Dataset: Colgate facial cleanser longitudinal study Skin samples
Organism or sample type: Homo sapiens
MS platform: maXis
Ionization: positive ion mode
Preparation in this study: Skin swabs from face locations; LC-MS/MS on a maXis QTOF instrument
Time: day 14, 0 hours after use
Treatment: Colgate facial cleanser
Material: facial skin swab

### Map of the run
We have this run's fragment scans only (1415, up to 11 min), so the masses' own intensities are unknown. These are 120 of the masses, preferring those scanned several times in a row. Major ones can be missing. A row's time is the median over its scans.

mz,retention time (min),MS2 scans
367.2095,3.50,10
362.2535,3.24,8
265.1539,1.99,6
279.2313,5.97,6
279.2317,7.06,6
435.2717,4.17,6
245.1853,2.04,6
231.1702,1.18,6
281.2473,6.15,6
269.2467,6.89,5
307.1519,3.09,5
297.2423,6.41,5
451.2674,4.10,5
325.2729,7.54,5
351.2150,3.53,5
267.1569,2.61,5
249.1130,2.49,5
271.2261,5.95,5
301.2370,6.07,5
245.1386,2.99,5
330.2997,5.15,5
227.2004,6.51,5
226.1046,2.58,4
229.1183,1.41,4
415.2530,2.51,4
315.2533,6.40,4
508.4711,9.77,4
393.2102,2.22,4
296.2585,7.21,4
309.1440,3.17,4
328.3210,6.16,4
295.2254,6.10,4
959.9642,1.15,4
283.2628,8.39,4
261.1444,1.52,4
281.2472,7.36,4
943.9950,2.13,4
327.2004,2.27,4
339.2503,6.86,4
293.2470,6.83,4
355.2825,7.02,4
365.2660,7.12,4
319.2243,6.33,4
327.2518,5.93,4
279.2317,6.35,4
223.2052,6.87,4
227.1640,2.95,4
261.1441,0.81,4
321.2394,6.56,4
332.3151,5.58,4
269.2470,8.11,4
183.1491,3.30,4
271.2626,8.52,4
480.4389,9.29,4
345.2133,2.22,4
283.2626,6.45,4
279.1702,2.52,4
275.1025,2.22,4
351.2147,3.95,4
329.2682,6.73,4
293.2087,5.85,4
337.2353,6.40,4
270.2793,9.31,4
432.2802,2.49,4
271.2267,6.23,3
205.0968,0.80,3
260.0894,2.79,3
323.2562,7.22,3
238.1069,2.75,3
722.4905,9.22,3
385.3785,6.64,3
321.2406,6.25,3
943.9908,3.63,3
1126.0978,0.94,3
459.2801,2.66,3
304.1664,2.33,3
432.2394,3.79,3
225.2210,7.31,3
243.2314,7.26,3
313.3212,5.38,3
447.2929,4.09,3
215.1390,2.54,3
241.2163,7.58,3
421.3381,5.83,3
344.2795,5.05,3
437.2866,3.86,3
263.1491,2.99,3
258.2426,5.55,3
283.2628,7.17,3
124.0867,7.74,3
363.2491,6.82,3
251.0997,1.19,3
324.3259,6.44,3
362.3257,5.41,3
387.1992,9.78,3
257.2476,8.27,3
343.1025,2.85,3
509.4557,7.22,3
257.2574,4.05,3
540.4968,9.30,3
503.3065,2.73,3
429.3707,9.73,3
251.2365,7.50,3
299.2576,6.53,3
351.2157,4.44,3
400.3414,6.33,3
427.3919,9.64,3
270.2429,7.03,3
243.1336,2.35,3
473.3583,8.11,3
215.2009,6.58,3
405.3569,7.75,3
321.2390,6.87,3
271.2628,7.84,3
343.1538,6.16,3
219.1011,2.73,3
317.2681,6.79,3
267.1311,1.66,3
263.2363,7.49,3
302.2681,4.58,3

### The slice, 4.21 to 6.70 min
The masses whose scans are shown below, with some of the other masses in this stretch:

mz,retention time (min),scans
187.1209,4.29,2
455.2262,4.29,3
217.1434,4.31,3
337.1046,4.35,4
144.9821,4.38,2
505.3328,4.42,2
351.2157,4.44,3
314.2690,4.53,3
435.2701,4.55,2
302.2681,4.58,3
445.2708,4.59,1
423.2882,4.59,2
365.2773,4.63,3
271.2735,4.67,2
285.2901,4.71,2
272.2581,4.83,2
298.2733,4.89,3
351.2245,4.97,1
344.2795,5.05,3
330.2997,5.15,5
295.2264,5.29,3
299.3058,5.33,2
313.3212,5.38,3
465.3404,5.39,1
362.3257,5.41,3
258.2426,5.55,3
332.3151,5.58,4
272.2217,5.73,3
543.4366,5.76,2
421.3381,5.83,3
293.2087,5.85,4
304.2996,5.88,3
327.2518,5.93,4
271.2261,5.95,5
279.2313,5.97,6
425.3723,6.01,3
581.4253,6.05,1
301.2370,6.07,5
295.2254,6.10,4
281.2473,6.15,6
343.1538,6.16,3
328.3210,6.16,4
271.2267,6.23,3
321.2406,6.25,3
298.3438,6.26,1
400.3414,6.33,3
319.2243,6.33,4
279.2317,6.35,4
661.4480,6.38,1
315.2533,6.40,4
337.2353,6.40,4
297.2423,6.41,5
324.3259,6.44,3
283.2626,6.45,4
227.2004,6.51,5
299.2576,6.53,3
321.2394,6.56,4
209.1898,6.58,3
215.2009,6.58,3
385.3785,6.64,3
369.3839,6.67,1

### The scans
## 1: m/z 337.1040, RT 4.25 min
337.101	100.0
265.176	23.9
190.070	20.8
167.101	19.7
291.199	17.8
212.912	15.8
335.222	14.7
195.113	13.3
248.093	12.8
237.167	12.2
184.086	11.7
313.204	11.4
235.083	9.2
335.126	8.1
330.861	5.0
Tentative composition C18H18NaO5+. Another ion of the same compound would help confirm this.

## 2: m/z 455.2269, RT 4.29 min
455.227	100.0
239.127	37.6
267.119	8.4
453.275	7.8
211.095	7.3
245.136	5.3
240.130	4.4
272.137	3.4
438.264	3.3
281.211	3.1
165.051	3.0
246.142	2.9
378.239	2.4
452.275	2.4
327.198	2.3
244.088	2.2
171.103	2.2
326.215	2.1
Tentative composition C21H36NaO9+.
Peak formulas, by exact mass: m/z 455.227 C21H36NaO9+ precursor; m/z 281.211 C17H29O3+ loss of C4H7NaO6; m/z 267.119 C12H20NaO5+ loss of C9H16O4; m/z 239.127 C13H19O4+; m/z 165.051 C7H10NaO3+

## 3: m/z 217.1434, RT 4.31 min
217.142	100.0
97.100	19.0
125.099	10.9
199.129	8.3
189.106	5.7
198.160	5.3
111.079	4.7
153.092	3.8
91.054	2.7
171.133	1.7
The ion is C11H21O4+. A better scan would help confirm this.

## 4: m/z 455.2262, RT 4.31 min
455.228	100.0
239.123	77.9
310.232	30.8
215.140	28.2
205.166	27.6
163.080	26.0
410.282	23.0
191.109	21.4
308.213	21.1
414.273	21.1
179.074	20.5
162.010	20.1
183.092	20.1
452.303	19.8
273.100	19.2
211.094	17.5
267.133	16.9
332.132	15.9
Tentative composition C21H36NaO9+. Another ion of the same compound would help confirm this. Much of the strong signal is not assigned to this ion.

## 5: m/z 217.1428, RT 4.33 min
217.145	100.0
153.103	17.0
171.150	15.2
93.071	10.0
The ion is C11H21O4+. A better scan would help confirm this.

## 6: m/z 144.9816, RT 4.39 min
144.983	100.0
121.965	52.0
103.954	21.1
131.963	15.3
Reads as inorganic or metal-containing ion.

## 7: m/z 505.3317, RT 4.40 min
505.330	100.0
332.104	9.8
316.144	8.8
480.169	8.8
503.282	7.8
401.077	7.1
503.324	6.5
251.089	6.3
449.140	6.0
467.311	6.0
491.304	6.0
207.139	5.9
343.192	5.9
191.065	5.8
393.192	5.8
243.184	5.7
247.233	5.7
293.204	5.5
Tentative composition C24H50NaO9+. Another ion of the same compound would help confirm this.

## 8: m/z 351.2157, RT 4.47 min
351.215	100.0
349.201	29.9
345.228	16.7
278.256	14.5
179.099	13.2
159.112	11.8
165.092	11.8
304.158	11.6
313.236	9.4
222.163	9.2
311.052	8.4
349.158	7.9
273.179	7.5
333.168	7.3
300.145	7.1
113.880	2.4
The ion is C20H31O5+. A better scan would help confirm this.

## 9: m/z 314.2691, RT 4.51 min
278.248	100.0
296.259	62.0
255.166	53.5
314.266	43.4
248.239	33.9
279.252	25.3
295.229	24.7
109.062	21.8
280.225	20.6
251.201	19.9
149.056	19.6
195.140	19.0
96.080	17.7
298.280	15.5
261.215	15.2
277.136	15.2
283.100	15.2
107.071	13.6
The ion is C18H36NO3+.

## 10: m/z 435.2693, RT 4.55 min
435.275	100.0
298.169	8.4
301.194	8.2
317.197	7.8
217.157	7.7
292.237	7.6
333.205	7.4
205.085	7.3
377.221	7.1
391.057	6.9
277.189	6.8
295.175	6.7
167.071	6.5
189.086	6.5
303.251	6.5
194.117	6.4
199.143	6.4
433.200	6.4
Tentative composition C25H39O6+. A better scan would help confirm this.

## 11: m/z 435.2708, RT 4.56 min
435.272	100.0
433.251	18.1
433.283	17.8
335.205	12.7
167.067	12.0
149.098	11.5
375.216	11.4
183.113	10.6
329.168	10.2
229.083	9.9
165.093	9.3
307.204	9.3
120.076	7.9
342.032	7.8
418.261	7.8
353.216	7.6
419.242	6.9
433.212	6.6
Tentative composition C25H39O6+. A better scan would help confirm this.

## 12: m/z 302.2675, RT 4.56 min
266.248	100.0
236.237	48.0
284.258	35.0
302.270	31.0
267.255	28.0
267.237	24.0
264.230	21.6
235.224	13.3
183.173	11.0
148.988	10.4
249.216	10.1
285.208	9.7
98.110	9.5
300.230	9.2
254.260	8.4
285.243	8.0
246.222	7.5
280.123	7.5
A weak lead: SPB 17:1;O3, C17H35NO3, [M+H]+.
Peak formulas, by exact mass: m/z 302.270 C17H36NO3+ precursor; m/z 285.243 C17H33O3+ loss of NH3; m/z 284.258 C17H34NO2+ loss of H2O; m/z 266.248 C17H32NO+ loss of 2 H2O; m/z 236.237 C16H30N+; m/z 183.173 C12H23O+ loss of C5H13NO2

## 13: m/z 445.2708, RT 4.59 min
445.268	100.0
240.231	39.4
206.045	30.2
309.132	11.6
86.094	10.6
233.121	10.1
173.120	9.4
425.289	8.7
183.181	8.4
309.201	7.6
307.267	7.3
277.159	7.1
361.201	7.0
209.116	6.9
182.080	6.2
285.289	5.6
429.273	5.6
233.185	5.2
Likely CCCCCCCCCCCC(=O)NCCC[N+](C)(C)CC(O)CS(=O)(=O)[O-] or a close isomer (C20H42N2O5S, [M+Na]+). Another ion of the same compound would help confirm this.
Peak formulas, by exact mass: m/z 445.268 C20H42N2NaO5S+ precursor; m/z 285.289 C17H37N2O+ loss of C3H5NaO4S; m/z 240.231 C15H30NO+; m/z 233.185 C11H25N2O3+; m/z 233.121 C11H21O3S+; m/z 182.080 C9H12NO3+

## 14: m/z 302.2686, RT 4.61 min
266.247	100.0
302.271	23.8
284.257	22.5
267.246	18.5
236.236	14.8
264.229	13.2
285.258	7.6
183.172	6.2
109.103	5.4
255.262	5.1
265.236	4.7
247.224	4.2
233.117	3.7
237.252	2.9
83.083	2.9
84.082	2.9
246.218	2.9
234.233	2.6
Tentative composition C17H36NO3+. A better scan would help confirm this.
Peak formulas, by exact mass: m/z 302.271 C17H36NO3+ precursor; m/z 284.257 C17H34NO2+ loss of H2O; m/z 266.247 C17H32NO+ loss of 2 H2O; m/z 236.236 C16H30N+

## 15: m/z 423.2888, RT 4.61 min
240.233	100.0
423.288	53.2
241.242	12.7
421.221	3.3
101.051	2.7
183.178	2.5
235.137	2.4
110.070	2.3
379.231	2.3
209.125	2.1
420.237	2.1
Comes out with scan 13, and the two masses fit one molecule, C20H42N2O5S, as [M+Na]+ there and [M+H]+ here. Likely CCCCCCCCCCCC(=O)NCCC[N+](C)(C)CC(O)CS(=O)(=O)[O-] or a close isomer (C20H42N2O5S, [M+H]+).
Peak formulas, by exact mass: m/z 423.288 C20H43N2O5S+ precursor; m/z 240.233 C15H30NO+ loss of C5H13NO4S

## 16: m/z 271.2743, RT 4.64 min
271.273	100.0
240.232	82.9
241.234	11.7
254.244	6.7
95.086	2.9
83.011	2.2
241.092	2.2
[M+H]+ of C16H34N2O; a weak lead is putrescine-C12:0, CCCCCCCCCCCC(=O)NCCCCN or something close to it. A better scan would help confirm this.
Peak formulas, by exact mass: m/z 271.273 C16H35N2O+ precursor; m/z 240.232 C15H30NO+ loss of CH5N

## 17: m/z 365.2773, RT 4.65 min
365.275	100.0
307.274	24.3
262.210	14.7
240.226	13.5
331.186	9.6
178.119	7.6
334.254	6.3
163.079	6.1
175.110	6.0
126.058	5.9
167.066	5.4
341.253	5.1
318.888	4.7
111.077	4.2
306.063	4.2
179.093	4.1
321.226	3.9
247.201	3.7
Lauramidopropyl betaine, CCCCCCCCCCCC(=O)NCCC[N+](C)(C)CC(=O)[O-] or a close isomer (C19H38N2O3, [M+Na]+).

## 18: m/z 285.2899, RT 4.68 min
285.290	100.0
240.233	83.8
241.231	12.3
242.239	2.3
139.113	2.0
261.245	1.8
Ion C17H37N2O+, likely [M+H]+ of C17H36N2O; structure open. A better scan would help confirm this.
Peak formulas, by exact mass: m/z 285.290 C17H37N2O+ precursor; m/z 240.233 C15H30NO+ loss of C2H7N
Structure candidates for C17H36N2O [M+H]+, most likely first: N-[3-(Dimethylamino)propyl]dodecanamide, CCCCCCCCCCCC(=O)NCCCN(C)C, p=0.09; N-[2-(dimethylamino)ethyl]tridecanamide, CCCCCCCCCCCCC(=O)NCCN(C)C, p=0.04; N-[3-(ethylamino)propyl]dodecanamide, CCCCCCCCCCCC(=O)NCCCNCC, p=0.03; other, p=0.84

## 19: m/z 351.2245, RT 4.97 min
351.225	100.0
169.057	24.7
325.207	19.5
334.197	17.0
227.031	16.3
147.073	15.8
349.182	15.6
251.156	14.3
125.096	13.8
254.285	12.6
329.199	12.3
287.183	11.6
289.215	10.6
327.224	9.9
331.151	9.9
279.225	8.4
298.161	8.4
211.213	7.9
The ion is C17H32N2NaO4+. Another ion of the same compound would help confirm this.

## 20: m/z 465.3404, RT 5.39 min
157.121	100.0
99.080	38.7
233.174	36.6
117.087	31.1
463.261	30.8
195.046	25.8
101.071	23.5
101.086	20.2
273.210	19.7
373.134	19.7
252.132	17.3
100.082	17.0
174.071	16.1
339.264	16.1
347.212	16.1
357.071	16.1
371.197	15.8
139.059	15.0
Tentative composition C24H49O8+.

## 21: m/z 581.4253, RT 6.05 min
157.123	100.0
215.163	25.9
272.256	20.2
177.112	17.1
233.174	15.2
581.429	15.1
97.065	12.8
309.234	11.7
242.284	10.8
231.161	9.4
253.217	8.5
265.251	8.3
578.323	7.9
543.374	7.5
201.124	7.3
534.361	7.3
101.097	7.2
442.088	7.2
Tentative composition C30H61O10+.
Peak formulas, by exact mass: m/z 581.429 C30H61O10+ precursor; m/z 265.251 C18H33O+; m/z 253.217 C16H29O2+; m/z 233.174 C12H25O4+; m/z 231.161 C12H23O4+; m/z 215.163 C12H23O3+; m/z 177.112 C8H17O4+; m/z 157.123 C9H17O2+; m/z 101.097 C6H13O+; m/z 97.065 C6H9O+

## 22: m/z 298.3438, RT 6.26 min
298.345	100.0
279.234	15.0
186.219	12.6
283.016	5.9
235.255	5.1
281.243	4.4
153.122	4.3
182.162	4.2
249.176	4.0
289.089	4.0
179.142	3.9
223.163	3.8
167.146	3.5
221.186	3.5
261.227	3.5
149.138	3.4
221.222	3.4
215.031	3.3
Tentative composition C20H44N+. A better scan would help confirm this.

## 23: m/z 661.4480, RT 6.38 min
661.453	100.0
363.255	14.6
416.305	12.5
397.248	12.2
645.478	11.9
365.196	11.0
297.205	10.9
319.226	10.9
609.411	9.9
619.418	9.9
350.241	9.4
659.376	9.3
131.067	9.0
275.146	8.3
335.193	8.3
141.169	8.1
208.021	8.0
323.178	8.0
Tentative composition C33H66NaO11+. Another ion of the same compound would help confirm this.

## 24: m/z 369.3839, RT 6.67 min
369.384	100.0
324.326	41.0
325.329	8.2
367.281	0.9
Likely Stearamidopropyl dimethylamine, CCCCCCCCCCCCCCCCCC(=O)NCCCN(C)C or a close isomer (C23H48N2O, [M+H]+).
Peak formulas, by exact mass: m/z 369.384 C23H49N2O+ precursor; m/z 324.326 C21H42NO+ loss of C2H7N

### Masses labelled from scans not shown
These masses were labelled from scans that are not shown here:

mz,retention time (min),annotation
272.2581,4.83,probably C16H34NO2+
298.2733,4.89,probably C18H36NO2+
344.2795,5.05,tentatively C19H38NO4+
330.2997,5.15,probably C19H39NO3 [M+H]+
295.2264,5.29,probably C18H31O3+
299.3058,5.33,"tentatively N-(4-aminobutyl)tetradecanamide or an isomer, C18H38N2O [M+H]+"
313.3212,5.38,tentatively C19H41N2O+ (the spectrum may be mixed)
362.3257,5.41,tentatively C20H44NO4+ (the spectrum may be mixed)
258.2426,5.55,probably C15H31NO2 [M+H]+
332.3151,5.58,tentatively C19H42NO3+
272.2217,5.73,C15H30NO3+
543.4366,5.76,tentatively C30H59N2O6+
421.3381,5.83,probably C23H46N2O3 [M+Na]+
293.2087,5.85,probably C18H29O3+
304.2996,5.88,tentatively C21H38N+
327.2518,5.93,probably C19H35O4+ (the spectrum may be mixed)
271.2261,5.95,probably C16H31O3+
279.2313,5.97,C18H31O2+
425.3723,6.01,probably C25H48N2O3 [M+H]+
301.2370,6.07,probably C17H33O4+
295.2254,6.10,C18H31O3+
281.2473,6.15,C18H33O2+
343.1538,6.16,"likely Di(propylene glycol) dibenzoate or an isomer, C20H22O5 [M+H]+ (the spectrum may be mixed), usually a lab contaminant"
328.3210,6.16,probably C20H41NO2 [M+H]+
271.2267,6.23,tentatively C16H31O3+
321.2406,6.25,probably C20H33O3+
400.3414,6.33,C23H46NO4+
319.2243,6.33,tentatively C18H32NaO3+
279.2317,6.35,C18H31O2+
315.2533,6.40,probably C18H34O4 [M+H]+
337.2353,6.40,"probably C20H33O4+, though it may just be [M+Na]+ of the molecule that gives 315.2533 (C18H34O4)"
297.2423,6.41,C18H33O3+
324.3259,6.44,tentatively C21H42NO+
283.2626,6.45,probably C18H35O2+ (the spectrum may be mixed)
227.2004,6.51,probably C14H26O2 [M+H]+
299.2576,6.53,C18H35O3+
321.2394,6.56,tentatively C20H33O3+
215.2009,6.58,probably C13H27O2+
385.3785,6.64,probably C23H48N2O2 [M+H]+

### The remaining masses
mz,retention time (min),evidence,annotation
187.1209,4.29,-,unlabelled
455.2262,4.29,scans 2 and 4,tentatively C21H36NaO9+
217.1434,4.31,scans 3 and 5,probably C11H21O4+
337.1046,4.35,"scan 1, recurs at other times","tentatively C18H18NaO5+ (perhaps background, or a peak's tail)"
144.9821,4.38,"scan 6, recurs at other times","probably an inorganic or metal-containing ion (perhaps background, or a peak's tail)"
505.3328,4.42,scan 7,tentatively C24H50NaO9+
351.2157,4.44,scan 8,probably C20H31O5+
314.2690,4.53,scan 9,probably C18H36NO3+
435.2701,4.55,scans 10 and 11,tentatively C25H39O6+
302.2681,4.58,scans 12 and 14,"tentatively SPB 17:1;O3, C17H35NO3 [M+H]+"
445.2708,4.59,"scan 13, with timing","probably [M+Na]+ of the molecule that gives 423.2882 (C20H42N2O5S), usually a lab contaminant"
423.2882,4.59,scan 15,"likely CCCCCCCCCCCC(=O)NCCC[N+](C)(C)CC(O)CS(=O)(=O)[O-] or an isomer, C20H42N2O5S [M+H]+, usually a lab contaminant"
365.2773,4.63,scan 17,"likely Lauramidopropyl betaine or an isomer, C19H38N2O3 [M+Na]+, usually a lab contaminant"
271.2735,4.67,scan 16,"tentatively putrescine-C12:0 or an isomer, C16H34N2O [M+H]+"
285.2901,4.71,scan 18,probably C17H36N2O [M+H]+
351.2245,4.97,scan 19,probably C17H32N2NaO4+
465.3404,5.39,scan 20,tentatively C24H49O8+
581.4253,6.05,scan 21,tentatively C30H61O10+
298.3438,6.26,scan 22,tentatively C20H44N+
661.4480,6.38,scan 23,tentatively C33H66NaO11+
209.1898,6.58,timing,probably [M+H-H2O]+ of the molecule that gives 227.2004 (C14H26O2)
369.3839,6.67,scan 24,"likely Stearamidopropyl dimethylamine or an isomer, C23H48N2O [M+H]+, usually a lab contaminant"

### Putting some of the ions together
- At 4.59 min, 2 masses probably come from one molecule, likely CCCCCCCCCCCC(=O)NCCC[N+](C)(C)CC(O)CS(=O)(=O)[O-] or an isomer (C20H42N2O5S), usually a lab contaminant: 423.2882 [M+H]+ and 445.2708 [M+Na]+.
- At 6.51 min, 2 masses probably come from one molecule, C14H26O2: 227.2004 [M+H]+ and 209.1898 [M+H-H2O]+.